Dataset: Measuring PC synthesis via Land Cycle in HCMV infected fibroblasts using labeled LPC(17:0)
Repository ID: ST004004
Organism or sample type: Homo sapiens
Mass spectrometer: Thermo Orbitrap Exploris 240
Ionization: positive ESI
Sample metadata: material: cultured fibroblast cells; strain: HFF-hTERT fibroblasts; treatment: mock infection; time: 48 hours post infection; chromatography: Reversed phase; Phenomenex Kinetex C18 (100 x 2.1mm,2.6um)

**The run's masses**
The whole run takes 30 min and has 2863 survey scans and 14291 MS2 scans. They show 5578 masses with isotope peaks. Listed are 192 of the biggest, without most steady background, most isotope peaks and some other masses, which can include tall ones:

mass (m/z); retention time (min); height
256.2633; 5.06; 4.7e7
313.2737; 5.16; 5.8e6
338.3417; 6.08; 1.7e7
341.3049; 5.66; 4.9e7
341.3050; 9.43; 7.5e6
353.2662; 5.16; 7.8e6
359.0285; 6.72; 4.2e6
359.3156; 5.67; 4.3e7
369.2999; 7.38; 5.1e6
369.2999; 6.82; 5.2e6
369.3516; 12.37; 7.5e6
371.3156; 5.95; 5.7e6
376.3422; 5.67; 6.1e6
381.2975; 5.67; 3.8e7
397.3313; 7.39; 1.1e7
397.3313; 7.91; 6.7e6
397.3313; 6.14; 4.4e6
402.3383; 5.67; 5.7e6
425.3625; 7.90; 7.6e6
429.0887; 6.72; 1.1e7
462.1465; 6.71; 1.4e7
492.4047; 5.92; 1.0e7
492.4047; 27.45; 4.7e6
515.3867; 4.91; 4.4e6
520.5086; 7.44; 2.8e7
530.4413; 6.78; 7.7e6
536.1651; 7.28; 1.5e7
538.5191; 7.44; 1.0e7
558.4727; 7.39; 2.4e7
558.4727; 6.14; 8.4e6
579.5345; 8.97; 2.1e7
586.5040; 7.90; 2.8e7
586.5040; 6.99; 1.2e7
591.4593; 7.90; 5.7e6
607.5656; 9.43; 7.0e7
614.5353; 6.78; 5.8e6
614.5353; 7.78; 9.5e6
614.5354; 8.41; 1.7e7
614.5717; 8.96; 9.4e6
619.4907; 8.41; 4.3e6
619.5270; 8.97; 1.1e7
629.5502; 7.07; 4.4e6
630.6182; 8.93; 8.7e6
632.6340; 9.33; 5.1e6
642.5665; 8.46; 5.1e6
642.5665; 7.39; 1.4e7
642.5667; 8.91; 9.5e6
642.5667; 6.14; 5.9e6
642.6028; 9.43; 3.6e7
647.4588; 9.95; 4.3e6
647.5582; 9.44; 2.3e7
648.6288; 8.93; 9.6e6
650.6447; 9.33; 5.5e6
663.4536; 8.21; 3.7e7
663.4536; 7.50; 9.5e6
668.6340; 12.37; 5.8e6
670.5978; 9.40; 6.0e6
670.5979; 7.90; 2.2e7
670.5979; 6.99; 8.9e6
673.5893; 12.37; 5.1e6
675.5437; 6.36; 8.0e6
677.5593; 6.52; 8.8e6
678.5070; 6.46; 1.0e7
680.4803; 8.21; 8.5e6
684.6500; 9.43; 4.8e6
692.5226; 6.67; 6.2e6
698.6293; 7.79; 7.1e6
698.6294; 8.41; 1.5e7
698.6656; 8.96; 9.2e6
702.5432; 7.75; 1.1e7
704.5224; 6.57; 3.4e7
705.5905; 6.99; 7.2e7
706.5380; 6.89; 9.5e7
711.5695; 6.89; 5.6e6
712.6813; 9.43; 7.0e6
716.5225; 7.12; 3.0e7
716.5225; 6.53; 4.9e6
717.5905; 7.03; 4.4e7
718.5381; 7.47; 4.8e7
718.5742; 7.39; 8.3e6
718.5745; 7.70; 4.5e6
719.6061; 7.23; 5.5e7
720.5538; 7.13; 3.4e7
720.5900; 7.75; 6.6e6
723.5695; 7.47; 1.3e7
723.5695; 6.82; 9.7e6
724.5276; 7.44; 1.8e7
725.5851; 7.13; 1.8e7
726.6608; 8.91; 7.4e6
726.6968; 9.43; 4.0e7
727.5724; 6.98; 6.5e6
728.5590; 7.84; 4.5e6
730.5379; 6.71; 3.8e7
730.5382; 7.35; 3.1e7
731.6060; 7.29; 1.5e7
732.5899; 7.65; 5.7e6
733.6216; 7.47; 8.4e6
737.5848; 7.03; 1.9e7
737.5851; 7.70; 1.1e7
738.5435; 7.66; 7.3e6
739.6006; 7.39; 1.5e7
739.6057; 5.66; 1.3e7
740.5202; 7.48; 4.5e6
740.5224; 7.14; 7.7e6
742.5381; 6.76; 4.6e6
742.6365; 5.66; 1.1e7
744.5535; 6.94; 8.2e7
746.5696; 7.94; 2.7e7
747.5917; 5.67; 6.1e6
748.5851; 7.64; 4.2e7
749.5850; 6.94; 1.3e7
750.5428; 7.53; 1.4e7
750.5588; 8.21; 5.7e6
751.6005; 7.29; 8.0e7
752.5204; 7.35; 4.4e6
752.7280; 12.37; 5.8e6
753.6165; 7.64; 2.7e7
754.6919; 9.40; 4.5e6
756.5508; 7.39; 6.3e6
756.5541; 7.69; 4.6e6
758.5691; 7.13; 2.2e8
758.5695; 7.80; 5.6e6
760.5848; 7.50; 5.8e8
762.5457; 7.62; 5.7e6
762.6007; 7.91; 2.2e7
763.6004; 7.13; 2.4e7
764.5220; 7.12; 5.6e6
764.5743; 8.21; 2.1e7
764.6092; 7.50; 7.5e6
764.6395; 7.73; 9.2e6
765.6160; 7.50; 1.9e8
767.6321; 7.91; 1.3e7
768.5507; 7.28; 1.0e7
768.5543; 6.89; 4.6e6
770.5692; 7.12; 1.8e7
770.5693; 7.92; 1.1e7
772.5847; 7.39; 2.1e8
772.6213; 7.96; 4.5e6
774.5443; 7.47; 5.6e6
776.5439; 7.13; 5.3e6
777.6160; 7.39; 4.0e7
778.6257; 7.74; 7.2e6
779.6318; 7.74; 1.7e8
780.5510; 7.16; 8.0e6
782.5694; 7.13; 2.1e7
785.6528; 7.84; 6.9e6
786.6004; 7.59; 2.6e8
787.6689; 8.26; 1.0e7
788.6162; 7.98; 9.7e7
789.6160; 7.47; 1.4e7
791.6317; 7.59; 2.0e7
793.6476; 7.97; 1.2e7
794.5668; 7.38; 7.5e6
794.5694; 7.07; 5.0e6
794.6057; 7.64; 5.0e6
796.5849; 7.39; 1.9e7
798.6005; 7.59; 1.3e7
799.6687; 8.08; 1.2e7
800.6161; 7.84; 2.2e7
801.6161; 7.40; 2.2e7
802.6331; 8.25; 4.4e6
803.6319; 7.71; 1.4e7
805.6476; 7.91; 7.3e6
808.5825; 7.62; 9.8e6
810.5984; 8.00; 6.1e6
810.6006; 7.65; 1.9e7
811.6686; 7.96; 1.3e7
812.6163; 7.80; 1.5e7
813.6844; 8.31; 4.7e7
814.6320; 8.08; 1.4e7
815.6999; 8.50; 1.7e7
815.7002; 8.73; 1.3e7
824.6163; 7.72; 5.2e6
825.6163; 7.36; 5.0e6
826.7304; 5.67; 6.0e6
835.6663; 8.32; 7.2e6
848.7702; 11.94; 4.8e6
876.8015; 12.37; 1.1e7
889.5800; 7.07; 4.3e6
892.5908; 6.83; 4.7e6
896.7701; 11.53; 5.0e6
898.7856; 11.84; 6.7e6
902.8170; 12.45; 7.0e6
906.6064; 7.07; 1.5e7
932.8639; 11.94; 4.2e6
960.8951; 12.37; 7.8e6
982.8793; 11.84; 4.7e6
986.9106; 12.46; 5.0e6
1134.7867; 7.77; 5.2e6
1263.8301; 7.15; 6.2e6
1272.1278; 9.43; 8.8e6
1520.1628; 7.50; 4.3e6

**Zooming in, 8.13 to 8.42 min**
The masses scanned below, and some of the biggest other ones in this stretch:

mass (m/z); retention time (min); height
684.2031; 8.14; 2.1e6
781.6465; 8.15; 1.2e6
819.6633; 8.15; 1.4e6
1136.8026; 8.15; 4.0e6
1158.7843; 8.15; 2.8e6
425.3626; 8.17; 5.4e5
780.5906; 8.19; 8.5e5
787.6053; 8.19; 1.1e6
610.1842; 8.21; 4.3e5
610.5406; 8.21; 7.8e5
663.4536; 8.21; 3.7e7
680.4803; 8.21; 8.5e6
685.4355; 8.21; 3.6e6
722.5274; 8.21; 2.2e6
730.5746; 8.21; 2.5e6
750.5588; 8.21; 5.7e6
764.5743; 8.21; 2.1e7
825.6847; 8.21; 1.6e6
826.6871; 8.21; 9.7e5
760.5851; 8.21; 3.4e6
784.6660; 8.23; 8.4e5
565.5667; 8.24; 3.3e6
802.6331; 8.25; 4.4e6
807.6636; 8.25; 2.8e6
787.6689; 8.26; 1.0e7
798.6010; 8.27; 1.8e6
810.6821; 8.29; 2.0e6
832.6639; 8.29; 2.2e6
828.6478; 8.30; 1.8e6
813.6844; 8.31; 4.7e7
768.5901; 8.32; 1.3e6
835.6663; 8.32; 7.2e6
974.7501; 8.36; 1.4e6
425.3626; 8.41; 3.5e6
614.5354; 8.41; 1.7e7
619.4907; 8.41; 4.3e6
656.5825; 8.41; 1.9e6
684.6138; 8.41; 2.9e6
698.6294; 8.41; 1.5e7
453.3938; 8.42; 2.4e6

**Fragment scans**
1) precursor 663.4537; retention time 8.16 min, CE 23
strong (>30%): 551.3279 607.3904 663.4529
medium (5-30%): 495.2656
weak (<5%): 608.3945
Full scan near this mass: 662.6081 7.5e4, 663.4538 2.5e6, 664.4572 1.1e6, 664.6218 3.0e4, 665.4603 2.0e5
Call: [M+H]+ of C42H63O4P. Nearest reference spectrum Tris(2,4-di-tert-butylphenyl)phosphate, CC(C)(C)c1ccc(OP(=O)(Oc2ccc(C(C)(C)C)cc2C(C)(C)C)Oc2ccc(C(C)(C)C)cc2C(C)(C)C)c(C(C)(C)C)c1; the fit is partial, so an isomer is as likely.
Peak formulas, by exact mass: 495.2656 = C30H40O4P+; 551.3279 = C34H48O4P+; 607.3904 = C38H56O4P+ (C4H8 lost); 663.4529 = C42H64O4P+ (precursor)

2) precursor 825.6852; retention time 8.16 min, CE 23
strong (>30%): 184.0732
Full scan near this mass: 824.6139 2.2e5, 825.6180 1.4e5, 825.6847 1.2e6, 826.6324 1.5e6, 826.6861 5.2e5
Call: Best ion formula, uncertain: C48H94N2O6P+. Confidence 0.66.
Peak formulas, by exact mass: 184.0732 = C5H15NO4P+

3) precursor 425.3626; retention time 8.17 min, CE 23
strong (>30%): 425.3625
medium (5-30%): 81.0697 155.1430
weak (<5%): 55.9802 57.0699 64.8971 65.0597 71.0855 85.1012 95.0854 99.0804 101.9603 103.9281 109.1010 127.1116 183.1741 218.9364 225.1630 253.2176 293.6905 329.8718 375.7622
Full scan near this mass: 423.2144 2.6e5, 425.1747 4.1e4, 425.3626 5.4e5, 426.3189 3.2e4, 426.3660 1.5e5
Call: Ion formula C26H49O4+; adduct and structure open. May be an in-source fragment. Confidence 1.00.
Peak formulas, by exact mass: 57.0699 = C4H9+; 71.0855 = C5H11+; 81.0697 = C6H9+; 85.1012 = C6H13+; 95.0854 = C7H11+; 99.0804 = C6H11O+; 109.1010 = C8H13+; 127.1116 = C8H15O+; 155.1430 = C10H19O+; 183.1741 = C12H23O+; 225.1630 = C17H21+; 425.3625 = C26H49O4+ (precursor)

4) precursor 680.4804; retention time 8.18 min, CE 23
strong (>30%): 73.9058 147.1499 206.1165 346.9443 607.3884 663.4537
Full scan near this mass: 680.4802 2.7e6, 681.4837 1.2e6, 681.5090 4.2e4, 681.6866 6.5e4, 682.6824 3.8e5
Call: Comes out with scan 1, and the two masses fit one molecule, C42H63O4P, as [M+H]+ there and [M+NH4]+ here. [M+NH4]+ of C42H63O4P; best candidate, uncertain: Tris(2,4-di-tert-butylphenyl)phosphate, CC(C)(C)c1ccc(OP(=O)(Oc2ccc(C(C)(C)C)cc2C(C)(C)C)Oc2ccc(C(C)(C)C)cc2C(C)(C)C)c(C(C)(C)C)c1.

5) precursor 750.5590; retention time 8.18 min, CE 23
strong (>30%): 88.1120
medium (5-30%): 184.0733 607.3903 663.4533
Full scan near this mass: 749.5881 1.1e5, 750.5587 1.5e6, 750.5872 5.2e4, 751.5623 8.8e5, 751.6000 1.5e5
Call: Candidate ion formulas, none certain: C47H77NO4P+ 0.16.

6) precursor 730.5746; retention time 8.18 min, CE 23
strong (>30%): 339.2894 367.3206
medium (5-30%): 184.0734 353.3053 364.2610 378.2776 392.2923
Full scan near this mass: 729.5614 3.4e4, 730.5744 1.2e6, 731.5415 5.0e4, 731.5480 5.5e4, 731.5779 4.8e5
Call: Ion formula C41H81NO7P+; adduct and structure open. Confidence 0.99. Class: Glycerophospholipids.
Peak formulas, by exact mass: 184.0734 = C5H15NO4P+; 339.2894 = C21H39O3+; 353.3053 = C22H41O3+; 364.2610 = C18H39NO4P+; 367.3206 = C23H43O3+; 378.2776 = C19H41NO4P+; 392.2923 = C20H43NO4P+

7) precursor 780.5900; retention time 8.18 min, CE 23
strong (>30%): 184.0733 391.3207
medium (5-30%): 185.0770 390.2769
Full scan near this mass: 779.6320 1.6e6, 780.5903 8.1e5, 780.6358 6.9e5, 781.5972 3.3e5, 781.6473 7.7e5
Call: Ion formula C45H83NO7P+; adduct and structure open. Confidence 0.99.
Peak formulas, by exact mass: 184.0733 = C5H15NO4P+; 390.2769 = C20H41NO4P+; 391.3207 = C25H43O3+

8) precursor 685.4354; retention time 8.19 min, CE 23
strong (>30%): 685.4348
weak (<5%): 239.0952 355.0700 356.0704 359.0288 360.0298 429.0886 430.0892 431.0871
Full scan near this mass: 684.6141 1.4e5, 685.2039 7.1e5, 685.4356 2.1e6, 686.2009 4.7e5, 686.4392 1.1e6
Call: Comes out with scan 1, and together they fit one molecule, C42H63O4P, as [M+H]+ there and [M+Na]+ here. So this ion is probably C42H63NaO4P+.

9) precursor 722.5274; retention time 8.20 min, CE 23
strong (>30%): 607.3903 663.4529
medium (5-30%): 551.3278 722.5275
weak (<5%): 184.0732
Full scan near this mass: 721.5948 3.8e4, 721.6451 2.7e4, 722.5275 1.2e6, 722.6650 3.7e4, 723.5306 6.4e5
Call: Candidate ion formulas, none certain: C45H73NO4P+ 0.25. Mass differences fit C3H9N to 663.4529.

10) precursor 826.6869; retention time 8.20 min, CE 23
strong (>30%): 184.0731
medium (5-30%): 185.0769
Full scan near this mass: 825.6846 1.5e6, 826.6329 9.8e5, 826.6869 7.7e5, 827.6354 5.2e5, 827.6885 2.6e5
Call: Probably SM 43:3;O2, C48H93N2O6P, as [M+H]+. What was isolated is the M+1 isotope of that ion. Confidence 0.85. The spectrum may be mixed.

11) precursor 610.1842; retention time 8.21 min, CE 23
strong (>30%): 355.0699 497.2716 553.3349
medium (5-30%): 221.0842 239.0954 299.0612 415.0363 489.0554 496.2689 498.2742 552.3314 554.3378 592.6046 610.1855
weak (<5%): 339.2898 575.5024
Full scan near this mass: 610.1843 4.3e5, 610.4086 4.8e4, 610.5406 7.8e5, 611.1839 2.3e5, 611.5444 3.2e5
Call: Likely siloxane background ion. This scan alone may not settle the call. Confidence 0.93. The spectrum may be mixed.

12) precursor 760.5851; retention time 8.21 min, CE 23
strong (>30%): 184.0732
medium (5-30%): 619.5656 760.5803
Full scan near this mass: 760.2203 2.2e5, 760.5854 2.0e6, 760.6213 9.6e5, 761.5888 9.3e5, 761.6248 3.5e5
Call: Ion formula C42H83NO8P+; adduct and structure open. Confidence 0.99. Class: Glycerophospholipids.
Peak formulas, by exact mass: 184.0732 = C5H15NO4P+; 619.5656 = C40H75O4+; 760.5803 = C42H83NO8P+ (precursor)

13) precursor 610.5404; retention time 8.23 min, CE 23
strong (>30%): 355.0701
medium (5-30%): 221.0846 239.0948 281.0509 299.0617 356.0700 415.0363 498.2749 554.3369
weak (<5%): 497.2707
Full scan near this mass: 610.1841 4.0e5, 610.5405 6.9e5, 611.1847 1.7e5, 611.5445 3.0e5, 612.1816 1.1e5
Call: Likely siloxane background ion. Confidence 0.95.

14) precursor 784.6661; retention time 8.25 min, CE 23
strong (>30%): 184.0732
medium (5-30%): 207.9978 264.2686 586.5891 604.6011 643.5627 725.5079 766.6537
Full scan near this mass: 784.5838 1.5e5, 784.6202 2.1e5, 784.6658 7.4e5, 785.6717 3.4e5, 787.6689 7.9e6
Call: Mass differences fit H2O to 766.6537, C6H12O6 to 604.6011.

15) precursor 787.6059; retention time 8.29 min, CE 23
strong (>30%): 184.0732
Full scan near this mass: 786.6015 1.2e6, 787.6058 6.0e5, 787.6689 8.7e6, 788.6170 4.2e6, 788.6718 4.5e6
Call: Ion formula C44H85NO8P+; adduct and structure open. Confidence 0.95. Class: Glycerophospholipids. What was isolated is the M+1 isotope of that ion. The spectrum may be mixed.

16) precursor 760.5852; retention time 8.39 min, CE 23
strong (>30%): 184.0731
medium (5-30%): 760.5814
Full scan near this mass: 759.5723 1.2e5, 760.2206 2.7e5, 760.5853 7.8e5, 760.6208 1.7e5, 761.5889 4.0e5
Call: Fragments are those of a phosphatidylcholine. Mass fits PC 34:1, C42H82NO8P, as [M+H]+. Only the total of carbons and double bonds is known.
Peak formulas, by exact mass: 184.0731 = C5H15NO4P+; 760.5814 = C42H83NO8P+ (precursor)

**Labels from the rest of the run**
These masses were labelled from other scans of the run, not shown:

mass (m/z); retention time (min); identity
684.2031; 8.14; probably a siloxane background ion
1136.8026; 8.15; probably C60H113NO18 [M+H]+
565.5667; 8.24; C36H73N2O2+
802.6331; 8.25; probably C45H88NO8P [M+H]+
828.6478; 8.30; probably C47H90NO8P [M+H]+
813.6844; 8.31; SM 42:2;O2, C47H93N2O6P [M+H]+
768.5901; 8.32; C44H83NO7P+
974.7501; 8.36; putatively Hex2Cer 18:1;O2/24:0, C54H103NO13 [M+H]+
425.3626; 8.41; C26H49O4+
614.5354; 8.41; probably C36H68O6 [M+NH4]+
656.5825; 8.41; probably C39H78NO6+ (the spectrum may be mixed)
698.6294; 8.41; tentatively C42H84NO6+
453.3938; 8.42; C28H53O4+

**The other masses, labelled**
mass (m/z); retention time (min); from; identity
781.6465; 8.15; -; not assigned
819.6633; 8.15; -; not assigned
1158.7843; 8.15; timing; probably [M+Na]+ of the molecule that gives 1136.8026 (C60H113NO18)
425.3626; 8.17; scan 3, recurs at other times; C26H49O4+ (perhaps background, or a peak's tail)
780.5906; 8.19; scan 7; C45H83NO7P+
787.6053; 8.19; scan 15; perhaps an isotope peak of C44H85NO8P+
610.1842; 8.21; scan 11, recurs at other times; probably a siloxane background ion (perhaps background, or a peak's tail)
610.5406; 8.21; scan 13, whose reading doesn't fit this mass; not assigned
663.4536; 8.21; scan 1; tentatively Tris(2,4-di-tert-butylphenyl)phosphate or an isomer, C42H63O4P [M+H]+, usually a lab contaminant
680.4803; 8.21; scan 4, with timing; probably [M+NH4]+ of the molecule that gives 663.4536 (tentatively Tris(2,4-di-tert-butylphenyl)phosphate or an isomer), usually a lab contaminant
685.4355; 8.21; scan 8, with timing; probably [M+Na]+ of the molecule that gives 663.4536 (tentatively Tris(2,4-di-tert-butylphenyl)phosphate or an isomer), usually a lab contaminant
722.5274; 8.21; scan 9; not assigned
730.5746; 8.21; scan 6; C41H81NO7P+
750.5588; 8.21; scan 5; not assigned
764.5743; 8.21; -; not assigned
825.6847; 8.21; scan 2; tentatively C48H94N2O6P+
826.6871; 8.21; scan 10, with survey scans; probably an isotope peak of 825.6847
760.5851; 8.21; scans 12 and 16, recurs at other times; PC 34:1, C42H82NO8P [M+H]+ (perhaps background, or a peak's tail)
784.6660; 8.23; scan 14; not assigned
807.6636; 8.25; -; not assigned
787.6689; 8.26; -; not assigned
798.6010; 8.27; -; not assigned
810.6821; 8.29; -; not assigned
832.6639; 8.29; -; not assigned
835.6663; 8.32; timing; probably [M+Na]+ of the molecule that gives 813.6844 (SM 42:2;O2)
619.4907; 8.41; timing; probably [M+Na]+ of the molecule that gives 614.5354 (C36H68O6)
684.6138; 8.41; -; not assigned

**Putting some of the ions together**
- At 8.15 min, 2 masses probably come from one molecule, C60H113NO18: 1136.8026 [M+H]+ and 1158.7843 [M+Na]+.
- At 8.21 min, 3 masses probably come from one molecule, tentatively Tris(2,4-di-tert-butylphenyl)phosphate or an isomer (C42H63O4P), usually a lab contaminant: 663.4536 [M+H]+, 685.4355 [M+Na]+ and 680.4803 [M+NH4]+.
- At 8.31 min, 2 masses probably come from one molecule, SM 42:2;O2 (C47H93N2O6P): 813.6844 [M+H]+ and 835.6663 [M+Na]+.
- At 8.41 min, 2 masses probably come from one molecule, C36H68O6: 614.5354 [M+NH4]+ and 619.4907 [M+Na]+.